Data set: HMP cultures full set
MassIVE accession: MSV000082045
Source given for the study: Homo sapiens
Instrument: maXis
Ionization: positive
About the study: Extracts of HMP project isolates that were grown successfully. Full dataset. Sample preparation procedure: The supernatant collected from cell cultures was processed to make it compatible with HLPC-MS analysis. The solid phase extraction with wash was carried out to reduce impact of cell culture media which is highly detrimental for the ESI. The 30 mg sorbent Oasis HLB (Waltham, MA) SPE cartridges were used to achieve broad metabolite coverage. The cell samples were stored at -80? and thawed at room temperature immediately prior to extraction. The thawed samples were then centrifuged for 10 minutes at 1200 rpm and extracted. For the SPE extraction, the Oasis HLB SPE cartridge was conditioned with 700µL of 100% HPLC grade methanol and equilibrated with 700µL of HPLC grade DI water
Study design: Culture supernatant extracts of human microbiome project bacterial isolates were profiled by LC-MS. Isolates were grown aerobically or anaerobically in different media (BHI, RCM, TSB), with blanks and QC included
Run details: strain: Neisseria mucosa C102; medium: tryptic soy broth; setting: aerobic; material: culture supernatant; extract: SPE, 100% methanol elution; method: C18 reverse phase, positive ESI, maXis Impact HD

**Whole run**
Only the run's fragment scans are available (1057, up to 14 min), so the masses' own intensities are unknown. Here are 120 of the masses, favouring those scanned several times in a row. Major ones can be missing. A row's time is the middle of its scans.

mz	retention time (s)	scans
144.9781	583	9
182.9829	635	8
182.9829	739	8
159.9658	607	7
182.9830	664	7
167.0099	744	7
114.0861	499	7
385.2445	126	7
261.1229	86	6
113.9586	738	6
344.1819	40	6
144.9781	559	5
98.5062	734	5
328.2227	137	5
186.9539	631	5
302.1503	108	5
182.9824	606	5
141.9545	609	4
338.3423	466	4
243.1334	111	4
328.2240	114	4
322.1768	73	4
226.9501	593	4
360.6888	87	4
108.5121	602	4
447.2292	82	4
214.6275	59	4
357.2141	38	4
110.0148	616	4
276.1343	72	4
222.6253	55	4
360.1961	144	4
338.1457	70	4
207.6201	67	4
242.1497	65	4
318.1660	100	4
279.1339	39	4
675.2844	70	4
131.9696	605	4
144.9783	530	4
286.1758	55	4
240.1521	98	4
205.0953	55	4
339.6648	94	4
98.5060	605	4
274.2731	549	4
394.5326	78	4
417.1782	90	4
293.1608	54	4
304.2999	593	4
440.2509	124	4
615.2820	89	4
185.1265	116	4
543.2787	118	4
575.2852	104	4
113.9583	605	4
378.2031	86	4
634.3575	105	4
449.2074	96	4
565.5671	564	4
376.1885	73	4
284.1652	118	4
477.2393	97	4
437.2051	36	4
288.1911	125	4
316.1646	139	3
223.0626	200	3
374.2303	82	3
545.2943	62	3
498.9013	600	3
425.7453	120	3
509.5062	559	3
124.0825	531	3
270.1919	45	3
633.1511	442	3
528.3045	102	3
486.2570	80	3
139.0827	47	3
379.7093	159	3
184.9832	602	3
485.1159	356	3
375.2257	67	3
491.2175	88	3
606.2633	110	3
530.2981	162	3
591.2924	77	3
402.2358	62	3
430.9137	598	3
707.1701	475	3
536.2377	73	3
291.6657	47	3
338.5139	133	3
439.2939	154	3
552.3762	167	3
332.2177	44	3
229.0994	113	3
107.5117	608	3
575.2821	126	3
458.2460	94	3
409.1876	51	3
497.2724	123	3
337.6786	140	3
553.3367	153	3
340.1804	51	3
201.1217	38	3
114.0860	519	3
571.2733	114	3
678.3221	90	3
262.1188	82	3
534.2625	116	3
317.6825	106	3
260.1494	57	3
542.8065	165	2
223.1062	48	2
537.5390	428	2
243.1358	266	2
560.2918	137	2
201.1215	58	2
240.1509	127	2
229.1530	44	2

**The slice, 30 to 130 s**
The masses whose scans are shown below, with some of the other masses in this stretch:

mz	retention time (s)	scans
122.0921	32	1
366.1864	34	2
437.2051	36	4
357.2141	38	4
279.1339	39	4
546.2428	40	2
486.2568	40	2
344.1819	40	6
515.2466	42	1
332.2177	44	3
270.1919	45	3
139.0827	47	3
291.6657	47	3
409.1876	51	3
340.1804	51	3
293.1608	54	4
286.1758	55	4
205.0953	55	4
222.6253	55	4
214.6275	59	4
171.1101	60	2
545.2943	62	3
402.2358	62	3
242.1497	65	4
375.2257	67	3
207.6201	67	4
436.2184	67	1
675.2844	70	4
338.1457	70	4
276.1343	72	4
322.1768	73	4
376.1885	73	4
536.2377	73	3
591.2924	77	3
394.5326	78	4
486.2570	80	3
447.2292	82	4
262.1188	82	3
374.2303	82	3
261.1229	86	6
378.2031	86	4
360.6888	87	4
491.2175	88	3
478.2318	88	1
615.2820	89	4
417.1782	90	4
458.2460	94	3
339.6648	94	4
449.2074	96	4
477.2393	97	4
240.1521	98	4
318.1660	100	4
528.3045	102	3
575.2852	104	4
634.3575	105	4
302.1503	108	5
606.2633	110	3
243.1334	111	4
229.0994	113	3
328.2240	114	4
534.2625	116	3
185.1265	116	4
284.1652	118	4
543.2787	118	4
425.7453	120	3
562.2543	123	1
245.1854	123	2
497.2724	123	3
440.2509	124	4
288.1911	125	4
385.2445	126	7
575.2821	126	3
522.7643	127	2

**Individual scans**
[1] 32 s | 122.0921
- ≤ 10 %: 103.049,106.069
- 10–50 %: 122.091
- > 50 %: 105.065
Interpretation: Precursor loses NH3 to 105.065. By mass alone: 105.065 C3H9N2O2+. Ranked ion formulas (unconfirmed): C3H12N3O2+ 0.95. If right, neutral C3H11N3O2, [M+H]+. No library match.

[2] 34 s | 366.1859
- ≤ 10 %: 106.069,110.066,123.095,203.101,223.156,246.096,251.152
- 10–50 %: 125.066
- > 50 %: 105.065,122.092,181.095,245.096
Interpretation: By mass alone: 105.065 C3H9N2O2+. Ranked ion formulas (unconfirmed): C14H28N3O8+ 0.12. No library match.

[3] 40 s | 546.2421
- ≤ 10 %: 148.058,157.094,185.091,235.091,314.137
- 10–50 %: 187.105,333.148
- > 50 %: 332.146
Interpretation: C22H36N5O11+; most likely C22H35N5O11 as [M+H]+. No structure assigned. Estimated probability 0.96. Likely class: Polypeptides.
Candidates for C22H35N5O11 [M+H]+, with the chance of each:
CC(C)C(NC(=O)C(N)CC(=O)O)C(=O)N1CCCC1C(=O)NC(CO)C(=O)NC(CCC(=O)O)C(=O)O (in silico) 0.22
not listed 0.78
Fragment ions:
m/z 235.091 C8H15N2O6+
m/z 185.091 C8H13N2O3+

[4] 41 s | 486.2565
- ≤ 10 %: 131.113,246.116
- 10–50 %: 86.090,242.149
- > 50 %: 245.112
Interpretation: Ion formula C21H36N5O8+; adduct and structure open. Estimated probability 0.98.
Fragment ions:
m/z 245.112 C10H17N2O5+
m/z 242.149 C11H20N3O3+

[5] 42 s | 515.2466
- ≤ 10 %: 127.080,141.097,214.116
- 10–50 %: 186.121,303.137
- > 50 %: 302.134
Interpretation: C21H35N6O9+; most likely C21H34N6O9 as [M+H]+. No structure assigned. Estimated probability 0.97.
Candidates for C21H34N6O9 [M+H]+, with the chance of each:
CC(C)C(NC(=O)C(N)CC(N)=O)C(=O)N1CCCC1C(=O)NCC(=O)NC(CCC(=O)O)C(=O)O (in silico) 0.21
not listed 0.79
Fragment ions:
m/z 302.134 C12H20N3O6+

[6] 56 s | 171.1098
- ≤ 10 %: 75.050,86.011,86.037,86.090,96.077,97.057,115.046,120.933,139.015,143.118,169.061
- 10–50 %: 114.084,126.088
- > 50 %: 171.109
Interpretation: Precursor loses CH3NO to 126.088, C4H8 to 115.046, C2H5NO2 to 96.077. No formula scored well. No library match.

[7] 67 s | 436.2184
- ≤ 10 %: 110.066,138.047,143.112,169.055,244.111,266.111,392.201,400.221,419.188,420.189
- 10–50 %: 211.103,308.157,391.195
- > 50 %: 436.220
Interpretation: Precursor loses CH3NO to 391.195. No formula scored well. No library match.

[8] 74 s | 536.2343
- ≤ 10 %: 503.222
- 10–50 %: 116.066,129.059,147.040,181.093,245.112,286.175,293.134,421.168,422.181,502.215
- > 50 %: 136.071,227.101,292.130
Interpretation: C24H34N5O9+; most likely C24H33N5O9 as [M+H]+. No structure assigned. Estimated probability 0.94. Likely class: Carboxylic acids and derivatives.
Candidates for C24H33N5O9 [M+H]+, with the chance of each:
NC(=O)CCC(NC(=O)C(N)Cc1ccc(O)cc1)C(=O)NC(CCC(=O)O)C(=O)N1CCCC1C(=O)O (in silico) 0.19
not listed 0.81
Fragment ions:
m/z 421.168 C19H25N4O7+
m/z 286.175 C13H24N3O4+
m/z 245.112 C10H17N2O5+
m/z 227.101 C10H15N2O4+
m/z 181.093 C4H13N4O4+
m/z 147.040 C4H7N2O4+
m/z 136.071 C3H10N3O3+

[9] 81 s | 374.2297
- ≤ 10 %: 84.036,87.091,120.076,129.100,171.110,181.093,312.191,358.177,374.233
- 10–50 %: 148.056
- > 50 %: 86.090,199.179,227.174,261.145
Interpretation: C17H32N3O6+; most likely C17H31N3O6 as [M+H]+. No structure assigned. Estimated probability 0.90.
Candidates for C17H31N3O6 [M+H]+, with the chance of each:
Leu-Leu-Glu, CC(C)CC(N)C(=O)NC(CC(C)C)C(=O)NC(CCC(=O)O)C(=O)O 0.11
Ile-Leu-Glu, CCC(C)C(N)C(=O)NC(CC(C)C)C(=O)NC(CCC(=O)O)C(=O)O 0.08
Leu-Ile-Glu, CCC(C)C(NC(=O)C(N)CC(C)C)C(=O)NC(CCC(=O)O)C(=O)O 0.04
Ile-Ile-Glu, CCC(C)C(N)C(=O)NC(C(=O)NC(CCC(=O)O)C(=O)O)C(C)CC 0.04
not listed 0.73
Fragment ions:
m/z 312.191 C15H26N3O4+ (loss of C2H6O2)
m/z 261.145 C11H21N2O5+
m/z 227.174 C12H23N2O2+
m/z 199.179 C11H23N2O+
m/z 120.076 C3H10N3O2+

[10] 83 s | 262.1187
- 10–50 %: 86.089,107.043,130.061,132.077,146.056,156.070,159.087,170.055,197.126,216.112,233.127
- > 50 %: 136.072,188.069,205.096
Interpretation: Ion formula C13H16N3O3+; adduct and structure open. Possibly formed in the source. Estimated probability 1.00.
Fragment ions:
m/z 216.112 C12H14N3O+ (loss of CH2O2)
m/z 205.096 C11H13N2O2+ (loss of C2H3NO)
m/z 188.069 C11H10NO2+ (loss of C2H6N2O)
m/z 170.055 C6H8N3O3+ (loss of C7H8)
m/z 146.056 C4H8N3O3+
m/z 136.072 C3H10N3O3+
m/z 132.077 C4H10N3O2+
m/z 130.061 C4H8N3O2+

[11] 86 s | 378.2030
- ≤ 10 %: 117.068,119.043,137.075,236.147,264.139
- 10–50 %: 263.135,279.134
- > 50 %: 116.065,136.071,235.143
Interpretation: C19H28N3O5+; most likely C19H27N3O5 as [M+H]+. No structure assigned. Estimated probability 0.97. Likely class: Carboxylic acids and derivatives.
Candidates for C19H27N3O5 [M+H]+, with the chance of each:
Tyr-Val-Pro, CC(C)C(NC(=O)C(N)Cc1ccc(O)cc1)C(=O)N1CCCC1C(=O)O 0.15
Val-Tyr-Pro, CC(C)C(N)C(=O)NC(Cc1ccc(O)cc1)C(=O)N1CCCC1C(=O)O 0.07
not listed 0.78
Fragment ions:
m/z 279.134 C14H19N2O4+ (loss of C5H9NO)
m/z 235.143 C13H19N2O2+
m/z 136.071 C3H10N3O3+

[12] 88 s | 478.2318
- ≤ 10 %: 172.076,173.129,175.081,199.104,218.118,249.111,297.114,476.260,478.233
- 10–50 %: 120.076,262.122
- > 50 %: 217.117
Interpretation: C22H32N5O7+; most likely C22H31N5O7 as [M+H]+. No structure assigned. Estimated probability 0.93.
Candidates for C22H31N5O7 [M+H]+, with the chance of each:
CC(O)C(NC(=O)C1CCCN1C(=O)C(CC(N)=O)NC(=O)C(N)Cc1ccccc1)C(=O)O (in silico) 0.20
not listed 0.80
Fragment ions:
m/z 478.233 precursor
m/z 262.122 C18H16NO+
m/z 249.111 C14H17O4+
m/z 217.117 C9H17N2O4+
m/z 199.104 C4H15N4O5+
m/z 175.081 C5H11N4O3+
m/z 173.129 C8H17N2O2+
m/z 172.076 C11H10NO+
m/z 120.076 C3H10N3O2+

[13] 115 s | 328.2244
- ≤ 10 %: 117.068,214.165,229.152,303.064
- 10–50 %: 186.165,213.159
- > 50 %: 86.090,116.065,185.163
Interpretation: Ion formula C16H30N3O4+; adduct and structure open. A better scan would help confirm this. Much of the strong signal is not assigned to this ion.

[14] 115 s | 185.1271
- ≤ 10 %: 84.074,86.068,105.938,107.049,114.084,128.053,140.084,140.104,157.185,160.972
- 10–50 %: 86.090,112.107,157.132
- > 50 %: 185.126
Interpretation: Tentative composition C9H17N2O2+. A better scan would help confirm this.

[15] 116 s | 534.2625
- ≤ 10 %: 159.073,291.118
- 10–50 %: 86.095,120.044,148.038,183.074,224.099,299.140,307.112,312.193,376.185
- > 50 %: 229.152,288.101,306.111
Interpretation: By mass alone: 86.095 C5H12N+. Ranked ion formulas (unconfirmed): C27H40N3O6S+ 0.08. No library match.

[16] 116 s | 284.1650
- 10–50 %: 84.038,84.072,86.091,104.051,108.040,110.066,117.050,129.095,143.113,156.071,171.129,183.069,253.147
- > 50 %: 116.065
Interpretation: Tentative composition C18H22NO2+. A better scan would help confirm this. Much of the strong signal is not assigned to this ion.

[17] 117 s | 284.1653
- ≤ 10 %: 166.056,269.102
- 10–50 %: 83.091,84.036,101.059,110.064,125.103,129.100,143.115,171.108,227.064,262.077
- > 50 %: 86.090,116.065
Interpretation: Tentative composition C18H22NO2+. A better scan would help confirm this. Much of the strong signal is not assigned to this ion.

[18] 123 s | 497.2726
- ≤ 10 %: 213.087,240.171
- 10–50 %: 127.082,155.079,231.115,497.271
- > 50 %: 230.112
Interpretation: Tentatively CCC(C)C(NC(=O)C1CCCN1C(=O)CN)C(=O)N1CCCC1C(=O)NC(CC(N)=O)C(=O)O or a related isomer (C22H36N6O7, [M+H]+). Estimated probability 0.52. Likely class: Polypeptides.
Fragment ions:
m/z 497.271 precursor
m/z 240.171 C12H22N3O2+
m/z 230.112 C9H16N3O4+
m/z 155.079 C5H9N5O+•

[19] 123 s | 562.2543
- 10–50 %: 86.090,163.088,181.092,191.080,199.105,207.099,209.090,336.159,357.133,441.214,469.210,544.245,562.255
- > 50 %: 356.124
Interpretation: Precursor loses H2O to 544.245. No formula scored well. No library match.

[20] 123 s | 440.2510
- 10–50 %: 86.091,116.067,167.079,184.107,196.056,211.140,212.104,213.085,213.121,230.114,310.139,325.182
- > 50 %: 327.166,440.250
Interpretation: C20H34N5O6+; most likely C20H33N5O6 as [M+H]+. No structure assigned. A better scan would help confirm this. Estimated probability 0.90.
Candidates for C20H33N5O6 [M+H]+, with the chance of each:
CCC(C)C(N)C(=O)N1CCCC1C(=O)NC(CC(N)=O)C(=O)N1CCCC1C(=O)O (in silico) 0.06
CC(C)CC(N)C(=O)N1CCCC1C(=O)NC(CC(N)=O)C(=O)N1CCCC1C(=O)O (in silico) 0.04
not listed 0.90
Fragment ions:
m/z 440.250 precursor
m/z 327.166 C14H23N4O5+
m/z 310.139 C14H20N3O5+
m/z 213.121 C8H15N5O2+•
m/z 213.085 C7H11N5O3+•
m/z 211.140 C6H19N4O4+
m/z 196.056 C4H10N3O6+
m/z 184.107 C8H14N3O2+

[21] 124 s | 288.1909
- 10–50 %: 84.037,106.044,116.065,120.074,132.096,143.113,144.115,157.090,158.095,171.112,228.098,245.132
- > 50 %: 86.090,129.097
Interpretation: Tentative composition C13H26N3O4+. A better scan would help confirm this. Much of the strong signal is not assigned to this ion.

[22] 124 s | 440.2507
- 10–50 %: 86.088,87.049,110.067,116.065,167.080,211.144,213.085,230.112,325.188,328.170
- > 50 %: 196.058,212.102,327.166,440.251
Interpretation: Tentative composition C20H34N5O6+. Estimated probability 0.51.
Candidates for C20H33N5O6 [M+H]+, with the chance of each:
CCC(C)C(N)C(=O)N1CCCC1C(=O)NC(CC(N)=O)C(=O)N1CCCC1C(=O)O (in silico) 0.05
CC(C)CC(NC(=O)C(NC(=O)O)C(C)C)C(=O)NC(CC1CCNC1=O)C(O)C#N 0.03
CC(C)CC(N)C(=O)N1CCCC1C(=O)NC(CC(N)=O)C(=O)N1CCCC1C(=O)O (in silico) 0.03
not listed 0.89
Fragment ions:
m/z 440.251 precursor
m/z 327.166 C14H23N4O5+
m/z 230.112 C9H16N3O4+
m/z 213.085 C9H13N2O4+
m/z 212.102 C9H14N3O3+
m/z 211.144 C11H19N2O2+
m/z 196.058 C7H8N4O3+•
m/z 167.080 C8H11N2O2+

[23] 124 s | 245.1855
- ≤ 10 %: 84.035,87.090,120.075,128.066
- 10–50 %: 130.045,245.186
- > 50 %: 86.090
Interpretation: Ion formula C12H25N2O3+; adduct and structure open. A better scan would help confirm this. Much of the strong signal is not assigned to this ion.

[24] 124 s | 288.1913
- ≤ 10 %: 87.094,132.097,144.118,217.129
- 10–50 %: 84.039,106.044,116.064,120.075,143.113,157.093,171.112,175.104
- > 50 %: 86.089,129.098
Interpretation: Tentative composition C13H26N3O4+. A better scan would help confirm this. Much of the strong signal is not assigned to this ion.

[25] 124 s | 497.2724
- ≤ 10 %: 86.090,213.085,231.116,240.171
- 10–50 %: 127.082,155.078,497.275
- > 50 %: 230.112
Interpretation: Tentatively CCC(C)C(NC(=O)C1CCCN1C(=O)CN)C(=O)N1CCCC1C(=O)NC(CC(N)=O)C(=O)O or a related isomer (C22H36N6O7, [M+H]+). Estimated probability 0.52. Likely class: Polypeptides.
Fragment ions:
m/z 497.275 precursor
m/z 240.171 C12H22N3O2+

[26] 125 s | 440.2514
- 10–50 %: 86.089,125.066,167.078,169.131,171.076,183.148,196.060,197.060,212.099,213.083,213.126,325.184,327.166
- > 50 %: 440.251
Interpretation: C20H34N5O6+; most likely C20H33N5O6 as [M+H]+. No structure assigned. A better scan would help confirm this. Estimated probability 0.83.
Candidates for C20H33N5O6 [M+H]+, with the chance of each:
CCC(C)C(N)C(=O)N1CCCC1C(=O)NC(CC(N)=O)C(=O)N1CCCC1C(=O)O (in silico) 0.06
CC(C)CC(N)C(=O)N1CCCC1C(=O)NC(CC(N)=O)C(=O)N1CCCC1C(=O)O (in silico) 0.04
not listed 0.90
Fragment ions:
m/z 440.251 precursor
m/z 327.166 C14H23N4O5+
m/z 325.184 C15H25N4O4+
m/z 213.083 C4H13N4O6+
m/z 197.060 C13H9O2+
m/z 183.148 C10H19N2O+
m/z 171.076 C7H11N2O3+

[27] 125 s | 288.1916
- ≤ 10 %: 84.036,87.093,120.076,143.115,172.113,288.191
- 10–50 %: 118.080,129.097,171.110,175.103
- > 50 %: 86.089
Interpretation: Tentative composition C13H26N3O4+. A better scan would help confirm this. Much of the strong signal is not assigned to this ion.

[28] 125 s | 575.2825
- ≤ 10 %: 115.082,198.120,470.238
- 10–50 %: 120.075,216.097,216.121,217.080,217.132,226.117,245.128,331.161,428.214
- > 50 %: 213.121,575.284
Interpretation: Likely NC(=O)CCC(NC(=O)C1CCCN1C(=O)C1CCCN1C(=O)C(N)Cc1ccccc1)C(=O)NC(CO)C(=O)O or a close isomer (C27H38N6O8, [M+H]+). Estimated probability 0.71.
Fragment ions:
m/z 470.238 C24H32N5O5+
m/z 331.161 C13H23N4O6+
m/z 245.128 C14H17N2O2+
m/z 217.132 C13H17N2O+
m/z 216.097 C8H14N3O4+

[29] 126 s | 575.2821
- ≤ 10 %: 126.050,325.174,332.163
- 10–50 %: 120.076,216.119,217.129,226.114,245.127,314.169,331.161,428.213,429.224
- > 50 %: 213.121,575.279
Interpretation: Tentatively NC(=O)CCC(NC(=O)C1CCCN1C(=O)C1CCCN1C(=O)C(N)Cc1ccccc1)C(=O)NC(CO)C(=O)O or a related isomer (C27H38N6O8, [M+H]+). Estimated probability 0.52. Likely class: Polypeptides.
Candidates for C27H38N6O8 [M+H]+, with the chance of each:
NC(=O)CCC(NC(=O)C1CCCN1C(=O)C1CCCN1C(=O)C(N)Cc1ccccc1)C(=O)NC(CO)C(=O)O 0.41
not listed 0.59
Fragment ions:
m/z 575.279 precursor
m/z 429.224 C21H29N6O4+
m/z 428.213 C18H30N5O7+
m/z 331.161 C13H23N4O6+
m/z 314.169 C14H24N3O5+
m/z 245.127 C14H17N2O2+
m/z 226.114 C5H16N5O5+
m/z 217.129 C8H17N4O3+
m/z 213.121 C8H15N5O2+•
m/z 120.076 C3H10N3O2+

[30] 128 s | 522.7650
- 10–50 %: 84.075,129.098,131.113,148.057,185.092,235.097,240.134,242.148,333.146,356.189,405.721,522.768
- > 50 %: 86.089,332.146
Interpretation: No formula scored well. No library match.

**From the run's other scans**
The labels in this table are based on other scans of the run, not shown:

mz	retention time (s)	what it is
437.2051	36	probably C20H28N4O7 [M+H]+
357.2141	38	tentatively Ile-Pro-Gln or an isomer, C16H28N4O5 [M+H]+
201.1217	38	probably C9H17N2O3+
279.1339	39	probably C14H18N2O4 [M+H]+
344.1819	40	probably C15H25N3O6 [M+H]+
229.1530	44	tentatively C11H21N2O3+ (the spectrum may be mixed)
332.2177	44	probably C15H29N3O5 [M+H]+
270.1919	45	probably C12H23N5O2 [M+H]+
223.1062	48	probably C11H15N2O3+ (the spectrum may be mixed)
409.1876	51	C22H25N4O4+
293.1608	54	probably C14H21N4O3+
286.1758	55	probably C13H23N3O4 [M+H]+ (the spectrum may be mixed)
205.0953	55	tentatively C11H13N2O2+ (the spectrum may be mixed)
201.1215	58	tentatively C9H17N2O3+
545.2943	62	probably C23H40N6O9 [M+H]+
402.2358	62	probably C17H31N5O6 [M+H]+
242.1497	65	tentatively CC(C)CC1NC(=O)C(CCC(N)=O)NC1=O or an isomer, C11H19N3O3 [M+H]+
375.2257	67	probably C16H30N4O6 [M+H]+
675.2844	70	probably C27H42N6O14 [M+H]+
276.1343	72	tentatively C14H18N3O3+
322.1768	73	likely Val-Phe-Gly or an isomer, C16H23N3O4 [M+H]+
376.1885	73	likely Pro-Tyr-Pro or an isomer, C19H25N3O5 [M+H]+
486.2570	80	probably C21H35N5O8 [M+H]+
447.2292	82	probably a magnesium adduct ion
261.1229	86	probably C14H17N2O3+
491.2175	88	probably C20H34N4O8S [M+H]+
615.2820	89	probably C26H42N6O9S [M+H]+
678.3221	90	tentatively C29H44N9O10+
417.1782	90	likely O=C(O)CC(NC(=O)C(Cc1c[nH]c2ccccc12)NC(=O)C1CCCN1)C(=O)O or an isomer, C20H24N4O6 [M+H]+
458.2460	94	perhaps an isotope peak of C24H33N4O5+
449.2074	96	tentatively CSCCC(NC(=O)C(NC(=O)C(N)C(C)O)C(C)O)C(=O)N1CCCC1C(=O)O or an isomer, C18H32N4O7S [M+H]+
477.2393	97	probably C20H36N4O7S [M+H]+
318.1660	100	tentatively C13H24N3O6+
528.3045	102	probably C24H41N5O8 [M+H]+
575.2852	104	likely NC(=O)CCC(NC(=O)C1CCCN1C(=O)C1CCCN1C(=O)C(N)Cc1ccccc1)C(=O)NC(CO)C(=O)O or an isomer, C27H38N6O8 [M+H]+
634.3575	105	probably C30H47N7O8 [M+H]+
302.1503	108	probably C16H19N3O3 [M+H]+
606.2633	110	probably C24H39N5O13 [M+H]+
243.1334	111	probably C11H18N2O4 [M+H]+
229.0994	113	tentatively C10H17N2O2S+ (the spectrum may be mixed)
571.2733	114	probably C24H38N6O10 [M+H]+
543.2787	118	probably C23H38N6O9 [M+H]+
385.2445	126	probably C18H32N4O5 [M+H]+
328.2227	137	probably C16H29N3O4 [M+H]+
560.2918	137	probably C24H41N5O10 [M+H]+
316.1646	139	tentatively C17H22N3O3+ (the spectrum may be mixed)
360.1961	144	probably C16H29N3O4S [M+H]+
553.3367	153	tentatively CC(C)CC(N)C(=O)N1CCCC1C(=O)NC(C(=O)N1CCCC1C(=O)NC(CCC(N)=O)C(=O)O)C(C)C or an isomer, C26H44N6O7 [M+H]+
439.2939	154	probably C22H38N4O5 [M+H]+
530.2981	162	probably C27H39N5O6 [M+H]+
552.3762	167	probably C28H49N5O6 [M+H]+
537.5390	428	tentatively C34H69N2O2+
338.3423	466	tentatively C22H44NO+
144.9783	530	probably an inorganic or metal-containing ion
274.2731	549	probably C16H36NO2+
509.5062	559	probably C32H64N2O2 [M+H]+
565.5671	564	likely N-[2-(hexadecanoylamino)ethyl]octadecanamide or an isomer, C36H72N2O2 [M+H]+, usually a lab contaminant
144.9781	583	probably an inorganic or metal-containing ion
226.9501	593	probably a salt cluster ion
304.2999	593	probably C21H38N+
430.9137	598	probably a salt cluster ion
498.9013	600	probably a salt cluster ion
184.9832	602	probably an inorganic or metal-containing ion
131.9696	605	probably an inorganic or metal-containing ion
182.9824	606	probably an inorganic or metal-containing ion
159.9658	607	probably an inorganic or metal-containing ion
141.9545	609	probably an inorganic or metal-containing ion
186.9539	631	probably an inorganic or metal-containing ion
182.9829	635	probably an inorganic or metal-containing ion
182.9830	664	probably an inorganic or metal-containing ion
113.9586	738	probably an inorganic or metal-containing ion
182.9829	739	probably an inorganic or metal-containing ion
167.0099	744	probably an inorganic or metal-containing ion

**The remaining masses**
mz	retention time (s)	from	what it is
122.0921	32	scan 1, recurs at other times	unlabelled (perhaps background, or a peak's tail)
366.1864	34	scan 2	unlabelled
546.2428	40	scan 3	probably C22H35N5O11 [M+H]+
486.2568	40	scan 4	C21H36N5O8+
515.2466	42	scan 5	probably C21H34N6O9 [M+H]+
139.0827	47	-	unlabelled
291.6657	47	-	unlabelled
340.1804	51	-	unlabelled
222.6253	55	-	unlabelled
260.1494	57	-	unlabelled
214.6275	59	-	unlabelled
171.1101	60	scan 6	unlabelled
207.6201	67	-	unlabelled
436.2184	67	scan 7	unlabelled
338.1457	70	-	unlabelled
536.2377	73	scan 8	probably C24H33N5O9 [M+H]+
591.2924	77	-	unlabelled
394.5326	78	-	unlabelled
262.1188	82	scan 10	C13H16N3O3+
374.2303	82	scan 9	probably C17H31N3O6 [M+H]+
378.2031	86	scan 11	probably C19H27N3O5 [M+H]+
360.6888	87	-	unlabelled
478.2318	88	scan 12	probably C22H31N5O7 [M+H]+
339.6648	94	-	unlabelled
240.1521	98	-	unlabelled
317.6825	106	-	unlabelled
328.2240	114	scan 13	probably C16H30N3O4+ (the spectrum may be mixed)
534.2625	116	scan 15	unlabelled
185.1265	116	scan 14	tentatively C9H17N2O2+
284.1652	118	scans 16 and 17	tentatively C18H22NO2+ (the spectrum may be mixed)
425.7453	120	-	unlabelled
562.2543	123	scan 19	unlabelled
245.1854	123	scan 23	probably C12H25N2O3+ (the spectrum may be mixed)
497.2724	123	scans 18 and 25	tentatively CCC(C)C(NC(=O)C1CCCN1C(=O)CN)C(=O)N1CCCC1C(=O)NC(CC(N)=O)C(=O)O or an isomer, C22H36N6O7 [M+H]+
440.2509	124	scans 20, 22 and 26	probably C20H33N5O6 [M+H]+
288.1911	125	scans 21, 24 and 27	tentatively C13H26N3O4+ (the spectrum may be mixed)
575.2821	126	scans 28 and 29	likely NC(=O)CCC(NC(=O)C1CCCN1C(=O)C1CCCN1C(=O)C(N)Cc1ccccc1)C(=O)NC(CO)C(=O)O or an isomer, C27H38N6O8 [M+H]+
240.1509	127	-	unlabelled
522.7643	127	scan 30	unlabelled
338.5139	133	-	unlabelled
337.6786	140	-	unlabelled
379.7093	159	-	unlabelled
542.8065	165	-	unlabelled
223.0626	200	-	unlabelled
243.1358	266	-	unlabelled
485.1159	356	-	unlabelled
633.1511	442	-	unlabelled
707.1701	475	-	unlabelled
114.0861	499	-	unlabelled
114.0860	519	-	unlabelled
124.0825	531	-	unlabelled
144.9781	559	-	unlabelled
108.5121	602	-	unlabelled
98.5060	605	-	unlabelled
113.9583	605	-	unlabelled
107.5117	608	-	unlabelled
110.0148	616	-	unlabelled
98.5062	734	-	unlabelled